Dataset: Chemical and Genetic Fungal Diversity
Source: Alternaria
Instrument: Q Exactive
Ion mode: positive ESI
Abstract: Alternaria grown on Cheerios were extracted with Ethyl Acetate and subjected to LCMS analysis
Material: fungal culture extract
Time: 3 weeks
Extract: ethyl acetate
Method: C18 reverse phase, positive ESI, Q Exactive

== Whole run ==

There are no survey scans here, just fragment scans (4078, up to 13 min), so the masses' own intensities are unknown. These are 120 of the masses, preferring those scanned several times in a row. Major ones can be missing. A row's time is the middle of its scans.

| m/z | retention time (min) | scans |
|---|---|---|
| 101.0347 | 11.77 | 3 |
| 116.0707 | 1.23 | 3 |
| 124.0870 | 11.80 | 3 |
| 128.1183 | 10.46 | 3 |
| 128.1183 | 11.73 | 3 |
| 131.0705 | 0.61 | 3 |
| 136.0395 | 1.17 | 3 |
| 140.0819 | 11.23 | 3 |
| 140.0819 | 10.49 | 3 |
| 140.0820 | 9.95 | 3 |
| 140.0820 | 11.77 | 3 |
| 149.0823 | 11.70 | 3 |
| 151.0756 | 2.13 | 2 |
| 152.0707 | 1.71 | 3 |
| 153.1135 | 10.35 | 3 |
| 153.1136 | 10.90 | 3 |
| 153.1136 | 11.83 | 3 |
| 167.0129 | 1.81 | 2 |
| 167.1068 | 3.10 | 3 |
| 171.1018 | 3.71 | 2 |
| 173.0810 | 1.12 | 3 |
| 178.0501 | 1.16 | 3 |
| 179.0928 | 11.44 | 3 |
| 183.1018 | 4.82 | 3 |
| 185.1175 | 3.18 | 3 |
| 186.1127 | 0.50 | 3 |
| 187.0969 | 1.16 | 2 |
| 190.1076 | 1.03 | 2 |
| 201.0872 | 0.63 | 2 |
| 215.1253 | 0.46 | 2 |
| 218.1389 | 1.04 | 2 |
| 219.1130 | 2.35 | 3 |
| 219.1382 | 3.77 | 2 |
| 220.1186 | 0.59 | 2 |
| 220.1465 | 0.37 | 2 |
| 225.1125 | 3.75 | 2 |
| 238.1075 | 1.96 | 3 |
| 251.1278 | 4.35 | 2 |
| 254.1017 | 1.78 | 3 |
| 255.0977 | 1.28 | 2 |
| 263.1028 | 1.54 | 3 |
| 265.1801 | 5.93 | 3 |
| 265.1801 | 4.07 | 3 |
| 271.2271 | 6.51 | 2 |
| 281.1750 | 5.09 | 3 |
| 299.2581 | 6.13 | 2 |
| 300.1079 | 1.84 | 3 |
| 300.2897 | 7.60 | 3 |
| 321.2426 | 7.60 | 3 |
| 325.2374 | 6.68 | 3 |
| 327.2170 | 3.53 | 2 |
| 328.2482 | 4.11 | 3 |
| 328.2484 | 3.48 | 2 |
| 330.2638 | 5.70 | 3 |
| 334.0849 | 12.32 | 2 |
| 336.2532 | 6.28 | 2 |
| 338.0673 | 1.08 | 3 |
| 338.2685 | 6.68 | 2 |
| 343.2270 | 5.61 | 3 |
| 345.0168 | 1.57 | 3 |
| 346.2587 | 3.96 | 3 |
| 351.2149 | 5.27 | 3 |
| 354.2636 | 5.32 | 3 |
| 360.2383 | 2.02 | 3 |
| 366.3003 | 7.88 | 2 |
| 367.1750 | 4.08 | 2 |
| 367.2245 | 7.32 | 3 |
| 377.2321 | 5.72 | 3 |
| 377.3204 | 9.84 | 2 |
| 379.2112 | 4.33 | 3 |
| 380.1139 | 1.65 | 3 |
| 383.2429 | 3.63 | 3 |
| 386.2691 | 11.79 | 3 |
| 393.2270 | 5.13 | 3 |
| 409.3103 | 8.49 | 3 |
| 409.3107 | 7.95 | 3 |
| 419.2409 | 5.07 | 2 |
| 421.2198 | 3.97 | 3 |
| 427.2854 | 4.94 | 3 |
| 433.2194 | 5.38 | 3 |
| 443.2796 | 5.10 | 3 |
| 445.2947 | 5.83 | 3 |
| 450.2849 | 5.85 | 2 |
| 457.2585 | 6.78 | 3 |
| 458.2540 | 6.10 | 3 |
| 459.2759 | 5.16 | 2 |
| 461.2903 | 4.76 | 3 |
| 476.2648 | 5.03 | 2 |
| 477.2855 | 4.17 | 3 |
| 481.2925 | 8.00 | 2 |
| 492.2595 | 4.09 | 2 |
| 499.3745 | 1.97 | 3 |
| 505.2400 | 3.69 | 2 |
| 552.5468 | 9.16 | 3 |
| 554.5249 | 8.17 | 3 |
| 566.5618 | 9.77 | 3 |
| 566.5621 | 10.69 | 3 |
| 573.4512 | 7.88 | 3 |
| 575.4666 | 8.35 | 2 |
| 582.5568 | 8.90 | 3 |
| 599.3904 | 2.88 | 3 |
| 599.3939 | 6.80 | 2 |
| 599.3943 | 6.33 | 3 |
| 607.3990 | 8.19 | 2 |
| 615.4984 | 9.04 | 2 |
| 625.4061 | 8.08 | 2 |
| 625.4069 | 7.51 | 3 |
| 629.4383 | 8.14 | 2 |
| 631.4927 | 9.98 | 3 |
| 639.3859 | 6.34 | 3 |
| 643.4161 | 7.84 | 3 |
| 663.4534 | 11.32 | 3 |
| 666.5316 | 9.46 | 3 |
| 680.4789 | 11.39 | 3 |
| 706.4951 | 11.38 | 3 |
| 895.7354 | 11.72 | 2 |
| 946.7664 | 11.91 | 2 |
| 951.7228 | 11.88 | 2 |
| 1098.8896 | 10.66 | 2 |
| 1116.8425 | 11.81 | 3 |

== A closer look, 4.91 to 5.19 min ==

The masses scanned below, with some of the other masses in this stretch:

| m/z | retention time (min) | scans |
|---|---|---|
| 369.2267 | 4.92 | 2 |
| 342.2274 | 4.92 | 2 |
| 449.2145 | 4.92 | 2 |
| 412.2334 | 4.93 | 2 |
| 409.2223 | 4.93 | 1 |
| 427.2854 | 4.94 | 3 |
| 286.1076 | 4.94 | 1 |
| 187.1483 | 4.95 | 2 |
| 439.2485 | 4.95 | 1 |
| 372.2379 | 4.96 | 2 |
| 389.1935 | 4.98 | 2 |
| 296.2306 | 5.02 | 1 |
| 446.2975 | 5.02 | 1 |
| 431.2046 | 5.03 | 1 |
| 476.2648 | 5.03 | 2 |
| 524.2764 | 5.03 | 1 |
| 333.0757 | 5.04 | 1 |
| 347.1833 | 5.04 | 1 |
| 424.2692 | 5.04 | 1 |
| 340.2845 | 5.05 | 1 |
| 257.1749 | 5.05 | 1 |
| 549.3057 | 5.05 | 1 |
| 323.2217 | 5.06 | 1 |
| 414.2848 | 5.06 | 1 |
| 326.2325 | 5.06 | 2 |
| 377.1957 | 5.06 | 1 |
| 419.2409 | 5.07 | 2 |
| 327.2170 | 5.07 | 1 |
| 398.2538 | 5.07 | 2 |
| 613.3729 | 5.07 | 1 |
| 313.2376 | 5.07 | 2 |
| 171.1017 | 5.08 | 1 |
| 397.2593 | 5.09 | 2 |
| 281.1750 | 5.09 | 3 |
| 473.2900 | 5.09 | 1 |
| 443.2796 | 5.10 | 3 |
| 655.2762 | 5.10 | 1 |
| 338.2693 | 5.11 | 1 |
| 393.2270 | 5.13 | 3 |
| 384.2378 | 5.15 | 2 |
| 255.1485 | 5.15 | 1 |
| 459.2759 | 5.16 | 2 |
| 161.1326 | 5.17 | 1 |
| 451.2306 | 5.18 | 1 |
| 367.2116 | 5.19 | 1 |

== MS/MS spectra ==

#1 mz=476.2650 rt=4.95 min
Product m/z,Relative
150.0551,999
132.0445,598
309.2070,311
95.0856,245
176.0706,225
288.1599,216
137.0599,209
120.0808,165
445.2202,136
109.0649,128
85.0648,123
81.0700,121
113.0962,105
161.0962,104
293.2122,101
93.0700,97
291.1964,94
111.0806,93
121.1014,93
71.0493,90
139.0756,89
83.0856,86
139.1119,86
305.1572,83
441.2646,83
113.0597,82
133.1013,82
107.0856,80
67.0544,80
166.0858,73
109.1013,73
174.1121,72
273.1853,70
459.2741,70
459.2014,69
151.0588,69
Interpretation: Best ion formula, uncertain: C26H38NO7+. This scan alone may not settle the call.
Assigned peaks:
  309.2070 C18H29O4+
  293.2122 C18H29O3+
  291.1964 C18H27O3+
  288.1599 C17H22NO3+
  273.1853 C18H25O2+
  176.0706 C10H10NO2+
  174.1121 C8H16NO3+
  166.0858 C9H12NO2+
  161.0962 C11H13O+
  150.0551 C8H8NO2+
  139.1119 C9H15O+
  139.0756 C8H11O2+
  137.0599 C8H9O2+
  113.0962 C7H13O+
  113.0597 C6H9O2+
  111.0806 C7H11O+
  109.1013 C8H13+
  109.0649 C7H9O+
  107.0856 C8H11+
  95.0856 C7H11+
  93.0700 C7H9+
  85.0648 C5H9O+
  83.0856 C6H11+
  81.0700 C6H9+
  71.0493 C4H7O+
  67.0544 C5H7+

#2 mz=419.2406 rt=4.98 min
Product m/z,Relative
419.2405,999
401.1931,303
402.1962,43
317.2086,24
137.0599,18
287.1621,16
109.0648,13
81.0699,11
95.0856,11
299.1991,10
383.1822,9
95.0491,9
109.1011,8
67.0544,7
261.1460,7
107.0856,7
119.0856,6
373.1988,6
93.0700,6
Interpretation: Best ion formula, uncertain: C22H36NaO6+.

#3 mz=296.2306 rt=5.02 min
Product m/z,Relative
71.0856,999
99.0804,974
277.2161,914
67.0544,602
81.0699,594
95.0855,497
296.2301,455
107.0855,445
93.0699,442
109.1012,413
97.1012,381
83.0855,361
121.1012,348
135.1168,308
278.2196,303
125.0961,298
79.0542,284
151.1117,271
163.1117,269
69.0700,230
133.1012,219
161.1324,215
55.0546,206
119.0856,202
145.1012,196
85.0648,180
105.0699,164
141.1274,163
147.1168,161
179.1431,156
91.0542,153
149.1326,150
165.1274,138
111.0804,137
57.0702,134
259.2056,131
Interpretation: Ion formula C18H31O3+; adduct and structure open. What was isolated is the M+1 isotope of that ion.

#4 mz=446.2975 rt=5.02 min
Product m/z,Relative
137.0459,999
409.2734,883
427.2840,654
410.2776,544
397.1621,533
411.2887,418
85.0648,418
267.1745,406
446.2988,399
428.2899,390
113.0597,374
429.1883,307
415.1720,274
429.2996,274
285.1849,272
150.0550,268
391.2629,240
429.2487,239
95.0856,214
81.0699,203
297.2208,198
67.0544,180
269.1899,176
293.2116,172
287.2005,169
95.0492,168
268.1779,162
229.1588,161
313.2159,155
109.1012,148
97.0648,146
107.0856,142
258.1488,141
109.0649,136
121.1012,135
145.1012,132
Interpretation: C27H41O5+; most likely C27H40O5 as [M+H]+. No structure assigned. What was isolated is the M+1 isotope of that ion.

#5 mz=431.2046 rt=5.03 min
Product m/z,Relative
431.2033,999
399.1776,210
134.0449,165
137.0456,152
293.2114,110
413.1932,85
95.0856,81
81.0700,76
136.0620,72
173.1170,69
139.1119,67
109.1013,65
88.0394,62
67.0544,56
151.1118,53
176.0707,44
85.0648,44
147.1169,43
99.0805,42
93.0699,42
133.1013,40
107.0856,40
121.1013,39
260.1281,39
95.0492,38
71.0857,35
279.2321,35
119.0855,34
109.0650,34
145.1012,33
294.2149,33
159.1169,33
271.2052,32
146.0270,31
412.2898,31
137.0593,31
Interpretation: Best ion formula, uncertain: C22H32NaO7+.
Assigned peaks:
  431.2033 C22H32NaO7+ (precursor)
  413.1932 C22H30NaO6+ (H2O lost)
  399.1776 C21H28NaO6+ (CH4O lost)
  293.2114 C18H29O3+
  279.2321 C18H31O2+
  271.2052 C19H27O+
  173.1170 C9H17O3+
  159.1169 C12H15+
  151.1118 C10H15O+
  147.1169 C11H15+
  145.1012 C11H13+
  139.1119 C9H15O+
  137.0593 C8H9O2+
  119.0855 C9H11+
  109.1013 C8H13+
  109.0650 C7H9O+
  107.0856 C8H11+
  99.0805 C6H11O+
  95.0856 C7H11+
  95.0492 C6H7O+
  93.0699 C7H9+
  85.0648 C5H9O+
  81.0700 C6H9+
  71.0857 C5H11+
  67.0544 C5H7+

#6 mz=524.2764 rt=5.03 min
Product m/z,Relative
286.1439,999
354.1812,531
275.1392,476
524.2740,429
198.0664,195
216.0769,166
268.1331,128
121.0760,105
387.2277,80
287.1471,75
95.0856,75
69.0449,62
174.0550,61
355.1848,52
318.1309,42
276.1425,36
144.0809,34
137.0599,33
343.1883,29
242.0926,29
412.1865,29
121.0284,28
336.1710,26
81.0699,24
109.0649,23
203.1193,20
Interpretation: Best ion formula, uncertain: C29H38N3O6+.
Assigned peaks:
  524.2740 C29H38N3O6+ (precursor)
  387.2277 C22H31N2O4+
  354.1812 C20H24N3O3+
  286.1439 C17H20NO3+
  275.1392 C15H19N2O3+
  268.1331 C17H18NO2+
  216.0769 C11H10N3O2+
  198.0664 C11H8N3O+
  174.0550 C10H8NO2+
  121.0760 C7H9N2+
  95.0856 C7H11+
  69.0449 C3H5N2+

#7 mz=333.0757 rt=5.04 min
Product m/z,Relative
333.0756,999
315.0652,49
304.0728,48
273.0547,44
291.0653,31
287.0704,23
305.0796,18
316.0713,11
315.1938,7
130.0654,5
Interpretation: Best ion formula, uncertain: C20H13O5+.
Structure candidates for C20H12O5 [M+H]+, most likely first:
  Truncatone C, O=C1CCC(O)=c2c1c1c3ccc(O)c4c(O)ccc(c-1cc2=O)c34: 17%
  1,4,9-trihydroxy-1,2-dihydroperylene-3,10-dione, O=c1ccc2c3c(c4ccc(O)c5c(=O)ccc2c45)C(O)CC(O)=c13: 9%
  O=C1CC2(O)C(=C3C=CC(=O)c4c(O)ccc2c43)c2cccc(O)c21: 4%
  something else: 70%
Assigned peaks:
  333.0756 C20H13O5+ (precursor)
  315.0652 C20H11O4+ (H2O lost)
  304.0728 C19H12O4+•
  291.0653 C18H11O4+ (C2H2O lost)
  287.0704 C19H11O3+ (CH2O2 lost)

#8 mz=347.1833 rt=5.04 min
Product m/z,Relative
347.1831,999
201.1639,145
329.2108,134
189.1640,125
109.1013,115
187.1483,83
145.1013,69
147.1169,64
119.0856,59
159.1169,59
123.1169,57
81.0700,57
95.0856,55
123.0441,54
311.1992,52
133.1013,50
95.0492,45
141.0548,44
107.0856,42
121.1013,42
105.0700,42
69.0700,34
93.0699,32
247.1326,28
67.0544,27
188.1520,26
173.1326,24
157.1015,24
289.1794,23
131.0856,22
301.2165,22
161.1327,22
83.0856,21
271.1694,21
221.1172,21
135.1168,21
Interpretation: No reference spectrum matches. No confident formula. Small ions: 173.1326 C13H17+, 161.1327 C12H17+, 159.1169 C12H15+, 157.1015 C12H13+, 147.1169 C11H15+, 145.1013 C11H13+, 141.0548 C7H9O3+, 135.1168 C10H15+, 131.0856 C10H11+, 123.1169 C9H15+, 123.0441 C7H7O2+, 119.0856 C9H11+, 109.1013 C8H13+, 107.0856 C8H11+, 105.0700 C8H9+, 95.0856 C7H11+, 95.0492 C6H7O+, 93.0699 C7H9+, 83.0856 C6H11+, 81.0700 C6H9+, 69.0700 C5H9+, 67.0544 C5H7+.

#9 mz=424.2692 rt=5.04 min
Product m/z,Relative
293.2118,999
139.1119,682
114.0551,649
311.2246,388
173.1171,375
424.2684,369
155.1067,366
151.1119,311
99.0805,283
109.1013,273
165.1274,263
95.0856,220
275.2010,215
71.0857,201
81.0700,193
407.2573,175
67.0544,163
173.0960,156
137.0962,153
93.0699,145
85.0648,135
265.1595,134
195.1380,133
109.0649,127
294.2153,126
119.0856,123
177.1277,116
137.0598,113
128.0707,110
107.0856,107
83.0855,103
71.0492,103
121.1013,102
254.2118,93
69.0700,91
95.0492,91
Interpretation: Best ion formula, uncertain: C23H38NO6+. Another ion of the same compound would help confirm this.
Assigned peaks:
  424.2684 C23H38NO6+ (precursor)
  311.2246 C21H29NO+•
  293.2118 C18H29O3+
  275.2010 C18H27O2+
  254.2118 C15H28NO2+
  195.1380 C12H19O2+
  177.1277 C12H17O+
  173.1171 C9H17O3+
  173.0960 C12H13O+
  165.1274 C11H17O+
  155.1067 C9H15O2+
  151.1119 C10H15O+
  139.1119 C9H15O+
  137.0962 C9H13O+
  137.0598 C8H9O2+
  119.0856 C9H11+
  109.1013 C8H13+
  109.0649 C7H9O+
  107.0856 C8H11+
  99.0805 C6H11O+
  95.0856 C7H11+
  95.0492 C6H7O+
  93.0699 C7H9+
  85.0648 C5H9O+
  83.0855 C6H11+
  81.0700 C6H9+
  71.0857 C5H11+
  71.0492 C4H7O+
  69.0700 C5H9+
  67.0544 C5H7+

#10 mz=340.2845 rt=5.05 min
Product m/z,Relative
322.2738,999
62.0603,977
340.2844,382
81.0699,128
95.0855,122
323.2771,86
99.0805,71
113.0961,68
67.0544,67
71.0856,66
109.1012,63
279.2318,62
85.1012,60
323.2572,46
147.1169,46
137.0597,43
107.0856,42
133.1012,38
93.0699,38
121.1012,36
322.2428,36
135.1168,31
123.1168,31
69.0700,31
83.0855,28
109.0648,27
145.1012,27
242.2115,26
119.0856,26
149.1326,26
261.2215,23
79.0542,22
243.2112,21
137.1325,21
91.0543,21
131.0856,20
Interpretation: C20H38NO3+; most likely C20H37NO3 as [M+H]+. No structure assigned. Class: Organonitrogen compounds.
Assigned peaks:
  340.2844 C20H38NO3+ (precursor)
  323.2572 C20H35O3+ (NH3 lost)
  322.2738 C20H36NO2+ (H2O lost)
  279.2318 C18H31O2+ (C2H7NO lost)
  147.1169 C11H15+
  137.0597 C8H9O2+
  113.0961 C7H13O+
  109.1012 C8H13+
  107.0856 C8H11+
  99.0805 C6H11O+
  95.0855 C7H11+
  85.1012 C6H13+
  81.0699 C6H9+
  71.0856 C5H11+
  67.0544 C5H7+
  62.0603 C2H8NO+

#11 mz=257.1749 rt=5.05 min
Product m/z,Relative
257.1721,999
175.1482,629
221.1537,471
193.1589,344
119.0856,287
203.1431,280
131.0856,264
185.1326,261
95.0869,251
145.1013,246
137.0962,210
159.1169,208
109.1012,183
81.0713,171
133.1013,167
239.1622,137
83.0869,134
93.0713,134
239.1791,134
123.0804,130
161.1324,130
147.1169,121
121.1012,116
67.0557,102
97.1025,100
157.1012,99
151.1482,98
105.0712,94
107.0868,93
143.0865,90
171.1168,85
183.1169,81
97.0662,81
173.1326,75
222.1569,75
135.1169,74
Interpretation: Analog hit: Prostaglandin D1 Alcohol | CCCCCC(O)C=CC1C(=O)CC(O)C1CCCCCCCO | [M+H]+ | delta -84.0939 | -C6H12. That gives C14H24O4 ([M+H]+). The scaffold is a hypothesis.
Assigned peaks:
  257.1721 C14H25O4+ (precursor)
  221.1537 C14H21O2+ (2 H2O lost)
  203.1431 C14H19O+ (3 H2O lost)
  193.1589 C13H21O+ (CH2O2 + H2O lost)
  185.1326 C14H17+
  175.1482 C13H19+
  171.1168 C13H15+
  161.1324 C12H17+
  159.1169 C12H15+
  157.1012 C12H13+
  147.1169 C11H15+
  145.1013 C11H13+
  143.0865 C11H11+
  135.1169 C10H15+
  131.0856 C10H11+
  119.0856 C9H11+
  109.1012 C8H13+

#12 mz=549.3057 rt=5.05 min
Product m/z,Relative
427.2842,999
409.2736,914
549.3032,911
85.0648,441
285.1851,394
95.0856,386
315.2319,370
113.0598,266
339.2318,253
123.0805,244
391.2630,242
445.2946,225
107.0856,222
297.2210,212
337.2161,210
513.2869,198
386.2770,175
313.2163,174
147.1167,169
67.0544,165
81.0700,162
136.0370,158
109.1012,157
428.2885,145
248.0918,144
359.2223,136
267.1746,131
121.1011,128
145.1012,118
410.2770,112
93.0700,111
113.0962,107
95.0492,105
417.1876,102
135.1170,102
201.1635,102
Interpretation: C30H45O9+; most likely C30H44O9 as [M+H]+. No structure assigned.
Assigned peaks:
  549.3032 C30H45O9+ (precursor)
  445.2946 C27H41O5+
  427.2842 C27H39O4+
  409.2736 C27H37O3+
  391.2630 C27H35O2+
  359.2223 C22H31O4+
  339.2318 C23H31O2+
  337.2161 C23H29O2+
  315.2319 C21H31O2+
  313.2163 C21H29O2+
  297.2210 C21H29O+
  285.1851 C19H25O2+
  267.1746 C19H23O+
  201.1635 C15H21+
  147.1167 C11H15+
  145.1012 C11H13+
  135.1170 C10H15+
  123.0805 C8H11O+
  113.0962 C7H13O+
  113.0598 C6H9O2+
  109.1012 C8H13+
  107.0856 C8H11+
  95.0856 C7H11+
  95.0492 C6H7O+
  93.0700 C7H9+
  85.0648 C5H9O+
  81.0700 C6H9+
  67.0544 C5H7+

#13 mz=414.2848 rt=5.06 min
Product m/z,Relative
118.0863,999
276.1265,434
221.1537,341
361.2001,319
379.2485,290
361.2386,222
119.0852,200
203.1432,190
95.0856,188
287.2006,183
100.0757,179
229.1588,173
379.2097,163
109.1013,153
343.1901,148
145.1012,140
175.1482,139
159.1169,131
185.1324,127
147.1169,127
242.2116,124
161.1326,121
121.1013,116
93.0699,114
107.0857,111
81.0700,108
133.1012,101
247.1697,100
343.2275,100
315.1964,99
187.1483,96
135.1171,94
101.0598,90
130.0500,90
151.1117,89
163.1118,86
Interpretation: Best ion formula, uncertain: C22H40NO6+.
Assigned peaks:
  379.2485 C22H35O5+ (H2O + NH3 lost)
  361.2386 C22H33O4+ (2 H2O + NH3 lost)
  343.2275 C22H31O3+
  315.1964 C20H27O3+
  287.2006 C19H27O2+
  242.2116 C14H28NO2+
  221.1537 C14H21O2+
  203.1432 C14H19O+
  187.1483 C14H19+
  185.1324 C14H17+
  175.1482 C13H19+
  163.1118 C11H15O+
  161.1326 C12H17+
  159.1169 C12H15+
  151.1117 C10H15O+
  147.1169 C11H15+
  145.1012 C11H13+
  135.1171 C10H15+
  130.0500 C5H8NO3+
  119.0852 C9H11+
  118.0863 C5H12NO2+
  109.1013 C8H13+
  107.0857 C8H11+
  101.0598 C5H9O2+
  100.0757 C5H10NO+
  95.0856 C7H11+
  93.0699 C7H9+
  81.0700 C6H9+

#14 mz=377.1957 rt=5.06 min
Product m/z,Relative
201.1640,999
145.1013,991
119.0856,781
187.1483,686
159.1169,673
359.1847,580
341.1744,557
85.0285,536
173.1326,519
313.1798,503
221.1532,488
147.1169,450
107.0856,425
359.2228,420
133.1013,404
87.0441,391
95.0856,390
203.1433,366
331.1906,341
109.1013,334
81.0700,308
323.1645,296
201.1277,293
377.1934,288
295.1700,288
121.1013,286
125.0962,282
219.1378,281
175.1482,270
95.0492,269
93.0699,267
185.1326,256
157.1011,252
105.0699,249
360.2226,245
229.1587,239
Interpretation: C21H29O6+; most likely C21H28O6 as [M+H]+. No structure assigned.
Assigned peaks:
  377.1934 C21H29O6+ (precursor)
  359.1847 C21H27O5+ (H2O lost)
  341.1744 C21H25O4+ (2 H2O lost)
  331.1906 C20H27O4+ (CH2O2 lost)
  323.1645 C21H23O3+ (3 H2O lost)
  313.1798 C20H25O3+ (CH2O2 + H2O lost)
  295.1700 C20H23O2+
  229.1587 C16H21O+
  221.1532 C14H21O2+
  219.1378 C14H19O2+
  203.1433 C14H19O+
  201.1640 C15H21+
  201.1277 C14H17O+
  187.1483 C14H19+
  185.1326 C14H17+
  175.1482 C13H19+
  173.1326 C13H17+
  159.1169 C12H15+
  157.1011 C12H13+
  147.1169 C11H15+
  145.1013 C11H13+
  125.0962 C8H13O+
  119.0856 C9H11+
  109.1013 C8H13+
  107.0856 C8H11+
  105.0699 C8H9+
  95.0856 C7H11+
  95.0492 C6H7O+
  93.0699 C7H9+
  87.0441 C4H7O2+
  85.0285 C4H5O2+
  81.0700 C6H9+

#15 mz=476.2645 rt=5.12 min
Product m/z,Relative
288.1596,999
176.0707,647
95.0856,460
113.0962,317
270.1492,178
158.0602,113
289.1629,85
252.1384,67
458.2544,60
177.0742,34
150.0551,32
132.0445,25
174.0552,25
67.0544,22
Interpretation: C26H38NO7+; most likely C26H37NO7 as [M+H]+. No structure assigned.
Assigned peaks:
  458.2544 C26H36NO6+ (H2O lost)
  288.1596 C17H22NO3+
  270.1492 C17H20NO2+
  252.1384 C17H18NO+
  176.0707 C10H10NO2+
  158.0602 C10H8NO+
  113.0962 C7H13O+
  95.0856 C7H11+

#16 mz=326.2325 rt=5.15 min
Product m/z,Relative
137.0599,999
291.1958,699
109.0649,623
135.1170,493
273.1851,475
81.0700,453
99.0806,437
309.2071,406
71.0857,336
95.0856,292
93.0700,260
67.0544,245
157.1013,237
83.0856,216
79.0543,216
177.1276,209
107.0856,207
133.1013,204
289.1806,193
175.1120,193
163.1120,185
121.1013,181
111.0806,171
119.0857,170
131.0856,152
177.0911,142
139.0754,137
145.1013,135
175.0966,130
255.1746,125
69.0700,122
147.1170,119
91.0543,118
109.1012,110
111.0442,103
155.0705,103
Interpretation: C18H32NO4+; most likely C18H28O4 as [M+NH4]+. No structure assigned.
Assigned peaks:
  309.2071 C18H29O4+ (NH3 lost)
  291.1958 C18H27O3+ (H2O + NH3 lost)
  273.1851 C18H25O2+ (2 H2O + NH3 lost)
  255.1746 C18H23O+
  177.1276 C12H17O+
  177.0911 C11H13O2+
  175.1120 C12H15O+
  175.0966 C8H15O4+
  163.1120 C11H15O+
  157.1013 C12H13+
  155.0705 C8H11O3+
  147.1170 C11H15+
  145.1013 C11H13+
  139.0754 C8H11O2+
  137.0599 C8H9O2+
  135.1170 C10H15+
  131.0856 C10H11+
  119.0857 C9H11+
  111.0806 C7H11O+
  111.0442 C6H7O2+
  109.1012 C8H13+
  109.0649 C7H9O+
  107.0856 C8H11+
  99.0806 C6H11O+
  95.0856 C7H11+
  93.0700 C7H9+
  91.0543 C7H7+
  83.0856 C6H11+
  81.0700 C6H9+
  79.0543 C6H7+
  71.0857 C5H11+
  69.0700 C5H9+
  67.0544 C5H7+

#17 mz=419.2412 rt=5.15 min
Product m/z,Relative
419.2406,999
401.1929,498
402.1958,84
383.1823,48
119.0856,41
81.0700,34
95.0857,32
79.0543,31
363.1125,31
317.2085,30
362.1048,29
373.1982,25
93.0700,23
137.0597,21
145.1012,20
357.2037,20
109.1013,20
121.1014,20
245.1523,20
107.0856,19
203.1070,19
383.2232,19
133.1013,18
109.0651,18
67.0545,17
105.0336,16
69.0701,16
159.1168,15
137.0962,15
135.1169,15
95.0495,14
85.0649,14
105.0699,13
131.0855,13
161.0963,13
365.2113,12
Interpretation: C22H36NaO6+; most likely C22H36O6 as [M+Na]+. No structure assigned.

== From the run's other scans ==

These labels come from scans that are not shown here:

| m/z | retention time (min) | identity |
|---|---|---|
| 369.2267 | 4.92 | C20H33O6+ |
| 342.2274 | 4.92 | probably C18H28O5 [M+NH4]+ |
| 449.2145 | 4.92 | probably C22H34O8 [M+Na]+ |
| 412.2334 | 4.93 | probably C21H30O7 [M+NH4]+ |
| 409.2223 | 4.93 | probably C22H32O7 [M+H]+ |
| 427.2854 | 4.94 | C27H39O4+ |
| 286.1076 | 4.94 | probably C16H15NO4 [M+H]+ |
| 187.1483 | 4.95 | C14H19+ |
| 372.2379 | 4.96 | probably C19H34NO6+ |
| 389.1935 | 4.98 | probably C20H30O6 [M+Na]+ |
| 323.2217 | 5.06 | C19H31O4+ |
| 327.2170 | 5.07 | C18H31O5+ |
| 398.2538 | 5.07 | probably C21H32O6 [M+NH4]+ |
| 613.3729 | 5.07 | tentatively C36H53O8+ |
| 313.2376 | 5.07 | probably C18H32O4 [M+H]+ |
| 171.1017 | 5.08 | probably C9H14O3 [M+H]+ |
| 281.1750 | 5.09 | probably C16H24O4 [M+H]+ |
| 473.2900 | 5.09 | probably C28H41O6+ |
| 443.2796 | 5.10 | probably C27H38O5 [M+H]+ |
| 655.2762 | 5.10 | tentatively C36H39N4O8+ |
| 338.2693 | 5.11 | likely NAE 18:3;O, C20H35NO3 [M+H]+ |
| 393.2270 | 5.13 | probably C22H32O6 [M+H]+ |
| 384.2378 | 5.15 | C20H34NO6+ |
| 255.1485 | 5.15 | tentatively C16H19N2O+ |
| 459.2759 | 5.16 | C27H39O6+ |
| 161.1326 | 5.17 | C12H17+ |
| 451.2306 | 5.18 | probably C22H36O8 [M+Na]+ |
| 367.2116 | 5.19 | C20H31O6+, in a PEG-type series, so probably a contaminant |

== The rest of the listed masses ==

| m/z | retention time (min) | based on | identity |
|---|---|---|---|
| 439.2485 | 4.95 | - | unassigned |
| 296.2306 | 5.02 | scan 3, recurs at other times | perhaps an isotope peak of C18H31O3+ (perhaps background, or a peak's tail) |
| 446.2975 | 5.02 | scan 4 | perhaps an isotope peak of C27H41O5+ |
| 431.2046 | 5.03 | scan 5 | tentatively C22H32NaO7+ |
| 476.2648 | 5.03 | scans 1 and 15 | probably C26H37NO7 [M+H]+ |
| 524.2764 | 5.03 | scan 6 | tentatively C29H38N3O6+ |
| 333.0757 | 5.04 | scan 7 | tentatively C20H13O5+ |
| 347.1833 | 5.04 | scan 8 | unassigned |
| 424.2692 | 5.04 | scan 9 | tentatively C23H38NO6+ |
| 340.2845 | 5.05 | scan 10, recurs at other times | probably C20H37NO3 [M+H]+ (perhaps background, or a peak's tail) |
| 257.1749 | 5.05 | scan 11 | probably C14H24O4 [M+H]+ |
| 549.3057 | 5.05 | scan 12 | probably C30H44O9 [M+H]+ |
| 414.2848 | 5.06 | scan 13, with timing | probably [M+NH4]+ of the molecule that gives 419.2409 (C22H36O6) |
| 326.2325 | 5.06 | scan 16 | probably C18H28O4 [M+NH4]+ |
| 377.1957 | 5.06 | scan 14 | probably C21H28O6 [M+H]+ |
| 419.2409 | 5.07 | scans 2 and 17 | probably C22H36O6 [M+Na]+ |
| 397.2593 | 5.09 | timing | probably [M+H]+ of the molecule that gives 419.2409 (C22H36O6) |

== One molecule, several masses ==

- At 5.07 min, 3 masses probably come from one molecule, C22H36O6: 419.2409 [M+Na]+, 397.2593 [M+H]+ and 414.2848 [M+NH4]+.